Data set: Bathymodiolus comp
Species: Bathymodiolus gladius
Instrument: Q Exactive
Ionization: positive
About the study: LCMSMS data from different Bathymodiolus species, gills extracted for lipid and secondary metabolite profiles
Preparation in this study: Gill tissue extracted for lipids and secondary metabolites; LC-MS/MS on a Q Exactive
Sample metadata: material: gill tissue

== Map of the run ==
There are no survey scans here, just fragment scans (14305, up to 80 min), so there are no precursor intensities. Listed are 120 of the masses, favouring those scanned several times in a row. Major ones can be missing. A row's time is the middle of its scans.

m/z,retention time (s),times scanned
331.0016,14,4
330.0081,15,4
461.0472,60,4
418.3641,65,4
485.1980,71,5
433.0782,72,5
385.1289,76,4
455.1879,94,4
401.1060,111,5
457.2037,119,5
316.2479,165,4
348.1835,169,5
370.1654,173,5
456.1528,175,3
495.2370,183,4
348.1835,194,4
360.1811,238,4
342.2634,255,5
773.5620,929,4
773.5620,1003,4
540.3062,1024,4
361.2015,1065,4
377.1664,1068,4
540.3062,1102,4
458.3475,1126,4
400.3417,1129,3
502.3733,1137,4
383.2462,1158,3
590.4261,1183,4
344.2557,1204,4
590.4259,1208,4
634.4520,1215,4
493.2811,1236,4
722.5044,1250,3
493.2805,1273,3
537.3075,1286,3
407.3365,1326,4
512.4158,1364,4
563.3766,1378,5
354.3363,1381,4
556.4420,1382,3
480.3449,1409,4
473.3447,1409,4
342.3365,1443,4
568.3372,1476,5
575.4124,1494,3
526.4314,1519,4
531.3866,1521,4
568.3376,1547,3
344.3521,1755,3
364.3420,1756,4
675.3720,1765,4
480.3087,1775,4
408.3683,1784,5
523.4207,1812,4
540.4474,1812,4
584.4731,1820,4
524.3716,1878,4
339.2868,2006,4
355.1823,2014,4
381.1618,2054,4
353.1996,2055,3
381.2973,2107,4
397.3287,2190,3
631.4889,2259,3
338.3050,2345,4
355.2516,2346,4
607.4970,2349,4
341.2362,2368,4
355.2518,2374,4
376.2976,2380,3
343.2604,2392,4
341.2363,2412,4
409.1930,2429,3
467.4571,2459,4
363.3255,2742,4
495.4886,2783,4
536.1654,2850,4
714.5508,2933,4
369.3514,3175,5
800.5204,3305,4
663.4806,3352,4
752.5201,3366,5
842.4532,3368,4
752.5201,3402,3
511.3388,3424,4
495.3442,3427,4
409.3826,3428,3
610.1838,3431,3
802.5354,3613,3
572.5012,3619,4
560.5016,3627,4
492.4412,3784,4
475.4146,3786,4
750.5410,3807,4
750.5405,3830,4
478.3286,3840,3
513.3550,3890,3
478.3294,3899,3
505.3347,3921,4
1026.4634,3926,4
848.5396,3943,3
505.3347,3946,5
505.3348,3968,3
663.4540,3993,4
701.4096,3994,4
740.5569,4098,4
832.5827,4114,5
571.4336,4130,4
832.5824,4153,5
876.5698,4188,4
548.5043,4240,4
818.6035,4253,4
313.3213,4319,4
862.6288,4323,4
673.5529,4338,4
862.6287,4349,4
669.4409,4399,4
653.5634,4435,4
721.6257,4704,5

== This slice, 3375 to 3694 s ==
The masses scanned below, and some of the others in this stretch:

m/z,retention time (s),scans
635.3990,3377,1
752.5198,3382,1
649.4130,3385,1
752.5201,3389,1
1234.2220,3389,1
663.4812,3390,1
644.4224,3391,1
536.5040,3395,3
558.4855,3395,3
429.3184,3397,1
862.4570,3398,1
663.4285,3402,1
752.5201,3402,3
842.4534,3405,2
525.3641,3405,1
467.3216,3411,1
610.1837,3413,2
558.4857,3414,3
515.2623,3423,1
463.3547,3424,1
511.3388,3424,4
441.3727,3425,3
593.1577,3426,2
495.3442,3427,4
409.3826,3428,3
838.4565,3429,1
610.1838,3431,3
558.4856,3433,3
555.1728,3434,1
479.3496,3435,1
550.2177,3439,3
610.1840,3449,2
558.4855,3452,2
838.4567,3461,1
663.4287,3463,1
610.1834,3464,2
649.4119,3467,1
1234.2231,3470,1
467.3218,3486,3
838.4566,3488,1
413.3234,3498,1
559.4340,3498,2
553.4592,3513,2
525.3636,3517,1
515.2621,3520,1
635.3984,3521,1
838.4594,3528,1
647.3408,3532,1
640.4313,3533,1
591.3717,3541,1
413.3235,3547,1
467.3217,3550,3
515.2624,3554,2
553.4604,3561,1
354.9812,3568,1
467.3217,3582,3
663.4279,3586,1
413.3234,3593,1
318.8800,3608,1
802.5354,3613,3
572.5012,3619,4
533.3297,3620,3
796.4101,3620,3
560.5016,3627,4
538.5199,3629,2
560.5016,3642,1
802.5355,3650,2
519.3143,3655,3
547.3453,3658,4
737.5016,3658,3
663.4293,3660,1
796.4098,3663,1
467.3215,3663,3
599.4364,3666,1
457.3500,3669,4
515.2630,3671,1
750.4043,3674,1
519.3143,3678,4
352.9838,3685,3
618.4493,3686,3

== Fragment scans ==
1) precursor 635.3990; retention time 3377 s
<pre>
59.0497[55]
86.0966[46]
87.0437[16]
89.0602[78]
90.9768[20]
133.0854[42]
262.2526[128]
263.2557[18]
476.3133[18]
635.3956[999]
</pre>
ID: By mass alone: 89.0602 C4H9O2+, 86.0966 C5H12N+, 59.0497 C3H7O+. Often a marker: 89.0602 (polyethylene glycol unit); isomers are possible. No formula scored well. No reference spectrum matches.

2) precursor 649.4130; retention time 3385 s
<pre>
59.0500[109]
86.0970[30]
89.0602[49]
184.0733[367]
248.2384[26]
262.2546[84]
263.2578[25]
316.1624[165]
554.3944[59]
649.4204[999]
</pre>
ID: By mass alone: 89.0602 C4H9O2+, 86.0970 C5H12N+. No formula scored well. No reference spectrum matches.

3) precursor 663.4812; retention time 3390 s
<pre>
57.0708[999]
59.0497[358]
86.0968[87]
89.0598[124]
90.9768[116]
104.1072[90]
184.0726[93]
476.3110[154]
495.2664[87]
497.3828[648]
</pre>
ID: C37H68NaO8+; most likely C37H68O8 as [M+Na]+. No structure assigned. Confidence 0.71.
Candidates for C37H68O8 [M+Na]+, with the chance of each: CCCCC(CC)C(=O)OCC(COC(=O)C(CC)CCCC)(COC(=O)C(CC)CCCC)COC(=O)C(CC)CCCC (44%) | [3-octanoyloxy-2,2-bis(octanoyloxymethyl)propyl] octanoate, CCCCCCCC(=O)OCC(COC(=O)CCCCCCC)(COC(=O)CCCCCCC)COC(=O)CCCCCCC (5%) | CCCC(CCC)C(=O)OCC(COC(=O)C(CCC)CCC)(COC(=O)C(CCC)CCC)COC(=O)C(CCC)CCC (4%) | none of these (47%)
Fragment ions: 497.3828: C27H54NaO6+ | 476.3110: C26H45NaO6+• | 59.0497: C3H7O+ | 57.0708: C4H9+

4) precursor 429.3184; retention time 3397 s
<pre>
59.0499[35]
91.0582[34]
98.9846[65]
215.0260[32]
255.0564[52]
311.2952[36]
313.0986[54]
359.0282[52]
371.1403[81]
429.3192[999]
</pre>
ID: No formula scored well. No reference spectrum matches.

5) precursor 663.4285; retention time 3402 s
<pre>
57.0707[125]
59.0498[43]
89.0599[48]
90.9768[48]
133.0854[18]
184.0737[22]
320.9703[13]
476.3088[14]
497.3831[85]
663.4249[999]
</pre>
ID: By mass alone: 89.0599 C4H9O2+, 59.0498 C3H7O+. Often a marker: 89.0599 (polyethylene glycol unit); isomers are possible. No formula scored well. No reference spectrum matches.

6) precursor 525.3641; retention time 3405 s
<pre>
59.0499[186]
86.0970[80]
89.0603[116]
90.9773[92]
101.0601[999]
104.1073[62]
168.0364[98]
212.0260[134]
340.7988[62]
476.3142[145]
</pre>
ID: Tentative composition C26H53O10+. Confidence 0.60.
Candidates for C26H52O10 [M+H]+, with the chance of each: CC(=O)OC(C)COC(C)COC(C)COC(C)COC(C)COC(C)COC(C)COC(C)CO (in silico) (6%) | CC(=O)OCCCOCCCOCCCOCCCOCCCOCCCOCCCOCCCO (3%) | CC(=O)OCC(C)OCC(C)OCC(C)OCC(C)OCC(C)OCC(C)OCC(C)OCC(C)O (in silico) (3%) | none of these (88%)
Fragment ions: 101.0601: C5H9O2+ | 89.0603: C4H9O2+ | 59.0499: C3H7O+

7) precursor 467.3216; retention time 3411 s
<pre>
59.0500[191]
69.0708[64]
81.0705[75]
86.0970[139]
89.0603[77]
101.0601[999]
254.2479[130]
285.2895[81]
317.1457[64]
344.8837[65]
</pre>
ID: By mass alone: 101.0601 C5H9O2+, 89.0603 C4H9O2+, 86.0970 C5H12N+, 81.0705 C6H9+. No formula scored well. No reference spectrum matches.

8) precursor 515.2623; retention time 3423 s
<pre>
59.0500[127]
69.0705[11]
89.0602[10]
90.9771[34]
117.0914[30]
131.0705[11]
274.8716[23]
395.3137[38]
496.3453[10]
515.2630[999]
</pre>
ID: By mass alone: 131.0705 C6H11O3+, 117.0914 C6H13O2+, 89.0602 C4H9O2+, 69.0705 C5H9+. No formula scored well. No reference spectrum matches.

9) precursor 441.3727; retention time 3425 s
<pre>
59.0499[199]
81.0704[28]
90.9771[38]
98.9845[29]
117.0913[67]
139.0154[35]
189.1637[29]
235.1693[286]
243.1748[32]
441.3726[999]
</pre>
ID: C30H49O2+; most likely C30H48O2 as [M+H]+. No structure assigned. Confidence 0.91.
Candidates for C30H48O2 [M+H]+, with the chance of each: 11-oxo-beta-amyrin, CC1(C)CCC2(C)CCC3(C)C(=CC(=O)C4C5(C)CCC(O)C(C)(C)C5CCC43C)C2C1 (11%) | 11-oxo-alpha-amyrin, CC1CCC2(C)CCC3(C)C(=CC(=O)C4C5(C)CCC(O)C(C)(C)C5CCC43C)C2C1C (9%) | none of these (80%)
Fragment ions: 441.3726: precursor | 243.1748: C17H23O+ | 235.1693: C15H23O2+ | 189.1637: C14H21+ | 117.0913: C6H13O2+ | 81.0704: C6H9+ | 59.0499: C3H7O+

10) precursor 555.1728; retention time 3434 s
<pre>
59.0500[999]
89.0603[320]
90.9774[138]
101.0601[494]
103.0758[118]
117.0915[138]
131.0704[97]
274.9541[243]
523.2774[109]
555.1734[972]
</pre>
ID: By mass alone: 131.0704 C6H11O3+, 117.0915 C6H13O2+, 103.0758 C5H11O2+, 101.0601 C5H9O2+, 89.0603 C4H9O2+. Often a marker: 89.0603 (polyethylene glycol unit); isomers are possible. No formula scored well. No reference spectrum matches.

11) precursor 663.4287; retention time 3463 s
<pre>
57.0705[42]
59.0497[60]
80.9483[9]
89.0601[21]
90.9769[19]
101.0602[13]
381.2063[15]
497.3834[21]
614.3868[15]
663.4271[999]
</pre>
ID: By mass alone: 101.0602 C5H9O2+, 89.0601 C4H9O2+, 59.0497 C3H7O+, 57.0705 C4H9+. Often a marker: 89.0601 (polyethylene glycol unit); isomers are possible. No formula scored well. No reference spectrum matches.

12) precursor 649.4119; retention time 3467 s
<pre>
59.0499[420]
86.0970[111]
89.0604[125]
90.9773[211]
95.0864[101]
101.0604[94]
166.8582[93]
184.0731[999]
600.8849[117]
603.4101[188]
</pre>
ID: By mass alone: 101.0604 C5H9O2+, 89.0604 C4H9O2+, 86.0970 C5H12N+. No formula scored well. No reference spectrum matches.

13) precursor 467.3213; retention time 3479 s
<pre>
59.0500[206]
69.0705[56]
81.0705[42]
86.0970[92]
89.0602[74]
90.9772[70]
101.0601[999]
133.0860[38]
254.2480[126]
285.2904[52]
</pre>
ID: Tentative composition C23H47O9+. Confidence 0.56.
Fragment ions: 101.0601: C5H9O2+ | 89.0602: C4H9O2+ | 81.0705: C6H9+ | 69.0705: C5H9+ | 59.0500: C3H7O+

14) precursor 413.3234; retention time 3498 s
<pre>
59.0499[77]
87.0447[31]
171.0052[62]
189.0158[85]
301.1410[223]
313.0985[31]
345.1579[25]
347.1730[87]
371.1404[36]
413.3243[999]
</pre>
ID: By mass alone: 87.0447 C4H7O2+. No formula scored well. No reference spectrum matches.

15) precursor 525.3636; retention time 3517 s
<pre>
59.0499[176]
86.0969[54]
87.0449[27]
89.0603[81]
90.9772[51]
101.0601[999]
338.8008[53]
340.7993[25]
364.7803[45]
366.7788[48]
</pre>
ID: C26H53O10+; most likely C26H52O10 as [M+H]+. No structure assigned. Confidence 0.89.
Candidates for C26H52O10 [M+H]+, with the chance of each: CC(=O)OCC(C)OCC(C)OCC(C)OCC(C)OCC(C)OCC(C)OCC(C)OCC(C)O (in silico) (7%) | CC(=O)OC(C)COC(C)COC(C)COC(C)COC(C)COC(C)COC(C)COC(C)CO (in silico) (5%) | CC(=O)OCCCOCCCOCCCOCCCOCCCOCCCOCCCOCCCO (4%) | none of these (84%)
Fragment ions: 101.0601: C5H9O2+ | 89.0603: C4H9O2+ | 59.0499: C3H7O+

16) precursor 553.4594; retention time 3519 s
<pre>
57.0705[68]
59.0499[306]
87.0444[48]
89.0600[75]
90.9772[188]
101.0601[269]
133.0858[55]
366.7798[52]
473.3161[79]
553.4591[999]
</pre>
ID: By mass alone: 101.0601 C5H9O2+, 89.0600 C4H9O2+, 87.0444 C4H7O2+, 57.0705 C4H9+. Often a marker: 89.0600 (polyethylene glycol unit); isomers are possible. No formula scored well. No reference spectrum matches.

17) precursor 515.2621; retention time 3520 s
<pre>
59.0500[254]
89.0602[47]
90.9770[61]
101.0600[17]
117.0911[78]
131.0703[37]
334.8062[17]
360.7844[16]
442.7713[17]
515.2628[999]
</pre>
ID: By mass alone: 131.0703 C6H11O3+, 117.0911 C6H13O2+, 101.0600 C5H9O2+, 89.0602 C4H9O2+. Often a marker: 89.0602 (polyethylene glycol unit); isomers are possible. No formula scored well. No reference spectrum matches.

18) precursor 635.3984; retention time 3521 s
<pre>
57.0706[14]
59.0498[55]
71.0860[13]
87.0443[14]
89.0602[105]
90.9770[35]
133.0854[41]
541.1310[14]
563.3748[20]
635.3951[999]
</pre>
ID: By mass alone: 89.0602 C4H9O2+, 87.0443 C4H7O2+, 71.0860 C5H11+, 59.0498 C3H7O+. Often a marker: 89.0602 (polyethylene glycol unit); isomers are possible. No formula scored well. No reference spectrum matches.

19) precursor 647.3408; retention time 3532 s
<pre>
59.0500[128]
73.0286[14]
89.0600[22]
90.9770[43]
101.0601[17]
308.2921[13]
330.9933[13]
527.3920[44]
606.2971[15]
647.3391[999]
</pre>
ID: By mass alone: 101.0601 C5H9O2+, 89.0600 C4H9O2+, 73.0286 C3H5O2+. Often a marker: 89.0600 (polyethylene glycol unit); isomers are possible. No formula scored well. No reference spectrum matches.

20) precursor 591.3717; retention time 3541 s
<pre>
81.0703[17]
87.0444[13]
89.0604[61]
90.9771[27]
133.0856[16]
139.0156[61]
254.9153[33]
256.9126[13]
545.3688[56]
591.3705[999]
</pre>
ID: Mass differences fit CH2O2 to 545.3688. By mass alone: 89.0604 C4H9O2+, 87.0444 C4H7O2+, 81.0703 C6H9+. Often a marker: 89.0604 (polyethylene glycol unit); isomers are possible. Formula candidates: C28H56NaO11+ 0.10. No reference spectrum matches.

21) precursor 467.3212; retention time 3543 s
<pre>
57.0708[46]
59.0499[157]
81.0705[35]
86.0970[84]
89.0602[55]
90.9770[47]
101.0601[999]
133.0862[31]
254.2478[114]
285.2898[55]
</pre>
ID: Tentative composition C23H47O9+. Confidence 0.56.
Fragment ions: 101.0601: C5H9O2+ | 89.0602: C4H9O2+ | 59.0499: C3H7O+ | 57.0708: C4H9+

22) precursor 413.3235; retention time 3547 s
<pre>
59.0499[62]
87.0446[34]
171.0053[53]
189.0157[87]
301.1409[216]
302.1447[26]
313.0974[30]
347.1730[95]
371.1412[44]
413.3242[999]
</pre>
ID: By mass alone: 87.0446 C4H7O2+. No formula scored well. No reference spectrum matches.

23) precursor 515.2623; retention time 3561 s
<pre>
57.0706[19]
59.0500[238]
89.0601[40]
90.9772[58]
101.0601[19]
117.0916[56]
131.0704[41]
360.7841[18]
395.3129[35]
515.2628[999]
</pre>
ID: By mass alone: 131.0704 C6H11O3+, 117.0916 C6H13O2+, 101.0601 C5H9O2+, 89.0601 C4H9O2+. Often a marker: 89.0601 (polyethylene glycol unit); isomers are possible. No formula scored well. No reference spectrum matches.

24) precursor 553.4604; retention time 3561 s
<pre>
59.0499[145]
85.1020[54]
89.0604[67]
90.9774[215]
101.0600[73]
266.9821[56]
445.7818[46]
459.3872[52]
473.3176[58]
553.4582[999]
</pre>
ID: By mass alone: 101.0600 C5H9O2+, 89.0604 C4H9O2+. Often a marker: 89.0604 (polyethylene glycol unit); isomers are possible. No formula scored well. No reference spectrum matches.

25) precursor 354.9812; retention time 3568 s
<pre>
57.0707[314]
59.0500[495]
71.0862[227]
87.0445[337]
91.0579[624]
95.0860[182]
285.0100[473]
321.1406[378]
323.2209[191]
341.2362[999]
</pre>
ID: By mass alone: 95.0860 C7H11+, 87.0445 C4H7O2+, 71.0862 C5H11+. No formula scored well. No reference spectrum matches.

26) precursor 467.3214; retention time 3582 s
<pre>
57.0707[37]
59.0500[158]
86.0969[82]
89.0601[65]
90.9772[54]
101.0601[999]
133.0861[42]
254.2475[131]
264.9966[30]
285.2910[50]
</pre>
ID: C23H47O9+; most likely C23H46O9 as [M+H]+. No structure assigned. Confidence 0.83.
Candidates for C23H46O9 [M+H]+, with the chance of each: CC(=O)OC(C)COC(C)COC(C)COC(C)COC(C)COC(C)COC(C)CO (in silico) (7%) | CC(=O)OCC(C)OCC(C)OCC(C)OCC(C)OCC(C)OCC(C)OCC(C)O (in silico) (3%) | none of these (90%)
Fragment ions: 133.0861: C6H13O3+ | 101.0601: C5H9O2+ | 89.0601: C4H9O2+ | 59.0500: C3H7O+

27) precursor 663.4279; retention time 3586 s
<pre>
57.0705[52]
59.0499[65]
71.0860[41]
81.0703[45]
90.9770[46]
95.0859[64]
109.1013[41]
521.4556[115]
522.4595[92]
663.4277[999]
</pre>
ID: By mass alone: 109.1013 C8H13+, 95.0859 C7H11+, 81.0703 C6H9+, 71.0860 C5H11+, 57.0705 C4H9+. No formula scored well. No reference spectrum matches.

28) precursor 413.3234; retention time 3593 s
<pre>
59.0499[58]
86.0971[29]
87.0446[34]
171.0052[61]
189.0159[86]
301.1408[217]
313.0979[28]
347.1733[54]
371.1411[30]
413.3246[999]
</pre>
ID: By mass alone: 87.0446 C4H7O2+, 86.0971 C5H12N+. No formula scored well. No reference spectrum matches.

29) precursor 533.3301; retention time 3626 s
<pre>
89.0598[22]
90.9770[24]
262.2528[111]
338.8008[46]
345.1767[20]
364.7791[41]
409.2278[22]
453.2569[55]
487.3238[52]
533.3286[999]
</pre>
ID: By mass alone: 89.0598 C4H9O2+. Often a marker: 89.0598 (polyethylene glycol unit); isomers are possible. No formula scored well. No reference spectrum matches.

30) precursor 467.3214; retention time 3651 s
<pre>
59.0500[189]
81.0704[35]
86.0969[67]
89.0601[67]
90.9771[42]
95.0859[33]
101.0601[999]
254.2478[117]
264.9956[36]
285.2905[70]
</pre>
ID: Tentative composition C23H47O9+. Confidence 0.56.
Fragment ions: 101.0601: C5H9O2+ | 89.0601: C4H9O2+ | 59.0500: C3H7O+

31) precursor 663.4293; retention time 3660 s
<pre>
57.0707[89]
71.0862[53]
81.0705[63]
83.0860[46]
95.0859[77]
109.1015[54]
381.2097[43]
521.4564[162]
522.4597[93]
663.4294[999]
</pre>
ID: By mass alone: 109.1015 C8H13+, 95.0859 C7H11+, 83.0860 C6H11+, 81.0705 C6H9+, 71.0862 C5H11+. No formula scored well. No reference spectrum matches.

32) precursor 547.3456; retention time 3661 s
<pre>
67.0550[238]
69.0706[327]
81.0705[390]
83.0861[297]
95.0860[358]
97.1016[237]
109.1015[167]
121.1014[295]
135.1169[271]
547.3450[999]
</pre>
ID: By mass alone: 135.1169 C10H15+, 121.1014 C9H13+, 109.1015 C8H13+, 97.1016 C7H13+, 95.0860 C7H11+, 83.0861 C6H11+, 81.0705 C6H9+, 69.0706 C5H9+, 67.0550 C5H7+. No formula scored well. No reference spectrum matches.

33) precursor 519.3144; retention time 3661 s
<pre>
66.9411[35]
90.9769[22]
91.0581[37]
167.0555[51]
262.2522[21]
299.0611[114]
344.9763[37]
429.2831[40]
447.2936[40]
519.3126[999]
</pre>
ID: Reads as siloxane background ion. Confidence 0.95.

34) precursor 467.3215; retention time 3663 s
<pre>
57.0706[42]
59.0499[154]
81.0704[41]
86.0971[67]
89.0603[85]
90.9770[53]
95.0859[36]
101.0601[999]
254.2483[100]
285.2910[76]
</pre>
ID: C23H47O9+; most likely C23H46O9 as [M+H]+. No structure assigned. Confidence 0.82.
Candidates for C23H46O9 [M+H]+, with the chance of each: CC(=O)OC(C)COC(C)COC(C)COC(C)COC(C)COC(C)COC(C)CO (in silico) (7%) | CC(=O)OCC(C)OCC(C)OCC(C)OCC(C)OCC(C)OCC(C)OCC(C)O (in silico) (3%) | none of these (90%)
Fragment ions: 101.0601: C5H9O2+ | 89.0603: C4H9O2+ | 81.0704: C6H9+ | 59.0499: C3H7O+ | 57.0706: C4H9+

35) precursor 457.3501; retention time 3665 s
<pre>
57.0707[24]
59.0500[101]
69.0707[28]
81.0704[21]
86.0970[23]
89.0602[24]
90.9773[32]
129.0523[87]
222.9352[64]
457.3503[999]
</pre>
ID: By mass alone: 89.0602 C4H9O2+, 86.0970 C5H12N+, 81.0704 C6H9+. Often a marker: 89.0602 (polyethylene glycol unit), 86.0970 (leucine or isoleucine immonium); isomers are possible. No formula scored well. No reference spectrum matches.

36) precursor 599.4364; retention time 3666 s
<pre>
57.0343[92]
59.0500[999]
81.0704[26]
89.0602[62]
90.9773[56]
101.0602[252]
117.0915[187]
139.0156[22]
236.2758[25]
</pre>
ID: Tentatively CC(O)COC(C)COC(C)COC(C)COC(C)COCC(C)OCC(C)OCC(C)OCC(C)OCC(C)O or a related isomer (C30H62O11, [M+H]+). Confidence 0.52.
Fragment ions: 117.0915: C6H13O2+ | 101.0602: C5H9O2+ | 89.0602: C4H9O2+ | 59.0500: C3H7O+ | 57.0343: C3H5O+

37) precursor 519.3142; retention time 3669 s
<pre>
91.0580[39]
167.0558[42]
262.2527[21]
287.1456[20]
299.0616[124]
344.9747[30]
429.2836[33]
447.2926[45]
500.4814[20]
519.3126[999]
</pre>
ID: Reads as siloxane background ion. Confidence 0.95.

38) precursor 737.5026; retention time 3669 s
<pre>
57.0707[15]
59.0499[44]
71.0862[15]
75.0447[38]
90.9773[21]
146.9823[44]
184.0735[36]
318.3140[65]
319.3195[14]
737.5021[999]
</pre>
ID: By mass alone: 75.0447 C3H7O2+, 71.0862 C5H11+. No formula scored well. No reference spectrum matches.

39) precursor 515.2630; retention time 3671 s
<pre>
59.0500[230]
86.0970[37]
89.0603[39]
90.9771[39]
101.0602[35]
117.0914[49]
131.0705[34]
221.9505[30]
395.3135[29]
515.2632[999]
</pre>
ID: By mass alone: 131.0705 C6H11O3+, 117.0914 C6H13O2+, 101.0602 C5H9O2+, 89.0603 C4H9O2+, 86.0970 C5H12N+. Often a marker: 89.0603 (polyethylene glycol unit), 86.0970 (leucine or isoleucine immonium); isomers are possible. No formula scored well. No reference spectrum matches.

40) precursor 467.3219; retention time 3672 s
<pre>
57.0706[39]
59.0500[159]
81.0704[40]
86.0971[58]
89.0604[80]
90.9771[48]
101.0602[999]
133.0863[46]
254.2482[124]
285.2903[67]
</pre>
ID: C23H47O9+; most likely C23H46O9 as [M+H]+. No structure assigned. Confidence 0.83.
Candidates for C23H46O9 [M+H]+, with the chance of each: CC(=O)OC(C)COC(C)COC(C)COC(C)COC(C)COC(C)COC(C)CO (in silico) (7%) | CC(=O)OCC(C)OCC(C)OCC(C)OCC(C)OCC(C)OCC(C)OCC(C)O (in silico) (3%) | none of these (90%)
Fragment ions: 133.0863: C6H13O3+ | 101.0602: C5H9O2+ | 89.0604: C4H9O2+ | 81.0704: C6H9+ | 59.0500: C3H7O+

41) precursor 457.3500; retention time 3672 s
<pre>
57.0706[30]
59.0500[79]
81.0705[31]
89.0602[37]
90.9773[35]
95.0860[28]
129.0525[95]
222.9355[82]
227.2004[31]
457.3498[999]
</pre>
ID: By mass alone: 95.0860 C7H11+, 89.0602 C4H9O2+, 81.0705 C6H9+, 57.0706 C4H9+. Often a marker: 89.0602 (polyethylene glycol unit); isomers are possible. No formula scored well. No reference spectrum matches.

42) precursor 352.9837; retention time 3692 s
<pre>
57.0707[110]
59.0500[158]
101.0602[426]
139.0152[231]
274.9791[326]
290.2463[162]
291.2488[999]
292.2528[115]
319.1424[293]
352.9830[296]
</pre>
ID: By mass alone: 101.0602 C5H9O2+. No formula scored well. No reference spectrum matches.

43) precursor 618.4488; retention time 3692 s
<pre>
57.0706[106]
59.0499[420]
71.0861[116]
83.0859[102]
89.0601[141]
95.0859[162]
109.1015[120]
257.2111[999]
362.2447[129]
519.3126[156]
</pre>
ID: The ion is C33H65NO7P+. Confidence 0.94.
Fragment ions: 257.2111: C15H29O3+ | 109.1015: C8H13+ | 95.0859: C7H11+ | 83.0859: C6H11+ | 71.0861: C5H11+ | 59.0499: C3H7O+ | 57.0706: C4H9+

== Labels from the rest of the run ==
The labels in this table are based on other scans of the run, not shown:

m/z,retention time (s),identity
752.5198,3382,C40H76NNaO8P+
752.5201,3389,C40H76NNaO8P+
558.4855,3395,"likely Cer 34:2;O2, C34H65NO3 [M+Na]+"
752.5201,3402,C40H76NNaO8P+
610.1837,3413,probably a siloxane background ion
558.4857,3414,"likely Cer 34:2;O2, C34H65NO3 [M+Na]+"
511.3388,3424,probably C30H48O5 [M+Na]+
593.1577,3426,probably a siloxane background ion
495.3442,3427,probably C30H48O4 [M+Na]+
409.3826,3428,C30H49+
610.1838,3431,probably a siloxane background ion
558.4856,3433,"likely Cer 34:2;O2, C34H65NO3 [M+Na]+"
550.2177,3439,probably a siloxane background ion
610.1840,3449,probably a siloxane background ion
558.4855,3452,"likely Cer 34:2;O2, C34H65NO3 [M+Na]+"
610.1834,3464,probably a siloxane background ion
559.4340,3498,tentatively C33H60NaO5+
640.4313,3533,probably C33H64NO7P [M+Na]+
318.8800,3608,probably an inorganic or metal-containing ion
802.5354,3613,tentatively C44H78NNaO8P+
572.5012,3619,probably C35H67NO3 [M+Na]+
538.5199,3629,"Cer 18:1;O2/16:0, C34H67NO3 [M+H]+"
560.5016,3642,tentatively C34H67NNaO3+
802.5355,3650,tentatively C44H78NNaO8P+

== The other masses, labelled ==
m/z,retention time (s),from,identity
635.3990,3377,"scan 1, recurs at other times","unassigned (perhaps background, or a peak's tail)"
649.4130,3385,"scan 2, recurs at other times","unassigned (perhaps background, or a peak's tail)"
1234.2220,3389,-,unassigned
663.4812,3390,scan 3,probably C37H68O8 [M+Na]+
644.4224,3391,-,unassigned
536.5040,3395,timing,probably [M+H]+ of the molecule that gives 558.4855 (likely Cer 34:2;O2)
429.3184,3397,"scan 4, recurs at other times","unassigned (perhaps background, or a peak's tail)"
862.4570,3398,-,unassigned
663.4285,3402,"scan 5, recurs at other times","unassigned (perhaps background, or a peak's tail)"
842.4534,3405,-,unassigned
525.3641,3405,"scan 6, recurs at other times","tentatively C26H53O10+ (perhaps background, or a peak's tail)"
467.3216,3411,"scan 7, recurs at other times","unassigned (perhaps background, or a peak's tail)"
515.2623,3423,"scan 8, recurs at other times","unassigned (perhaps background, or a peak's tail)"
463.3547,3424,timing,probably [M+Na]+ of the molecule that gives 441.3727 (C30H48O2)
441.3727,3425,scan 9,probably C30H48O2 [M+H]+
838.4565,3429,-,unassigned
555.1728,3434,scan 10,unassigned
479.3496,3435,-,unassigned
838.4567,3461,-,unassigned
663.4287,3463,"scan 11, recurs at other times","unassigned (perhaps background, or a peak's tail)"
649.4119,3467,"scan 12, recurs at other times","unassigned (perhaps background, or a peak's tail)"
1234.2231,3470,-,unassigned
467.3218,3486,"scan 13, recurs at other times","tentatively C23H47O9+ (perhaps background, or a peak's tail)"
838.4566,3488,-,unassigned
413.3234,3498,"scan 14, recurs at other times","unassigned (perhaps background, or a peak's tail)"
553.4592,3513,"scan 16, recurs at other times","unassigned (perhaps background, or a peak's tail)"
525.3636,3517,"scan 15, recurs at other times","probably C26H52O10 [M+H]+ (perhaps background, or a peak's tail)"
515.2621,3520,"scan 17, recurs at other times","unassigned (perhaps background, or a peak's tail)"
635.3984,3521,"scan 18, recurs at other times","unassigned (perhaps background, or a peak's tail)"
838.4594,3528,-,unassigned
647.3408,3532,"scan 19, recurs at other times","unassigned (perhaps background, or a peak's tail)"
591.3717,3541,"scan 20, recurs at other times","unassigned (perhaps background, or a peak's tail)"
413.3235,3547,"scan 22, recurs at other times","unassigned (perhaps background, or a peak's tail)"
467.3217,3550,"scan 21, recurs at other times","tentatively C23H47O9+ (perhaps background, or a peak's tail)"
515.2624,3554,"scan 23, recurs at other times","unassigned (perhaps background, or a peak's tail)"
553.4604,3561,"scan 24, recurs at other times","unassigned (perhaps background, or a peak's tail)"
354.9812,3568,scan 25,unassigned
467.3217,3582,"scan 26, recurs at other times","probably C23H46O9 [M+H]+ (perhaps background, or a peak's tail)"
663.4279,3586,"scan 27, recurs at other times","unassigned (perhaps background, or a peak's tail)"
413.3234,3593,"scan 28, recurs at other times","unassigned (perhaps background, or a peak's tail)"
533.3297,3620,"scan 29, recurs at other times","unassigned (perhaps background, or a peak's tail)"
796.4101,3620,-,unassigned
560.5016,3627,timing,probably [M+Na]+ of the molecule that gives 538.5199 (Cer 18:1;O2/16:0)
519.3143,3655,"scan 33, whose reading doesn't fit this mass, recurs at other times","unassigned (perhaps background, or a peak's tail)"
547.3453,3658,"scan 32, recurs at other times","unassigned (perhaps background, or a peak's tail)"
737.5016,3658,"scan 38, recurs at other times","unassigned (perhaps background, or a peak's tail)"
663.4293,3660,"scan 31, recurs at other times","unassigned (perhaps background, or a peak's tail)"
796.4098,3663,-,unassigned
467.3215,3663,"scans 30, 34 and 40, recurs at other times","probably C23H46O9 [M+H]+ (perhaps background, or a peak's tail)"
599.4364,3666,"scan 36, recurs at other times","tentatively CC(O)COC(C)COC(C)COC(C)COC(C)COCC(C)OCC(C)OCC(C)OCC(C)OCC(C)O or an isomer, C30H62O11 [M+H]+, usually a lab contaminant (perhaps background, or a peak's tail)"
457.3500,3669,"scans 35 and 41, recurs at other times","unassigned (perhaps background, or a peak's tail)"
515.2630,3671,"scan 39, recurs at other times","unassigned (perhaps background, or a peak's tail)"
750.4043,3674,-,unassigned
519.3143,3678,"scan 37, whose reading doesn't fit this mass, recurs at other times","unassigned (perhaps background, or a peak's tail)"
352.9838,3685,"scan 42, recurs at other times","unassigned (perhaps background, or a peak's tail)"
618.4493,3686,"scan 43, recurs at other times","C33H65NO7P+ (perhaps background, or a peak's tail)"

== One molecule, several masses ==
- At 3395 s, 2 masses probably come from one molecule, likely Cer 34:2;O2 (C34H65NO3): 558.4855 [M+Na]+ and 536.5040 [M+H]+.
- At 3425 s, 2 masses probably come from one molecule, C30H48O2: 441.3727 [M+H]+ and 463.3547 [M+Na]+.
- At 3629 s, 2 masses probably come from one molecule, Cer 18:1;O2/16:0 (C34H67NO3): 538.5199 [M+H]+ and 560.5016 [M+Na]+.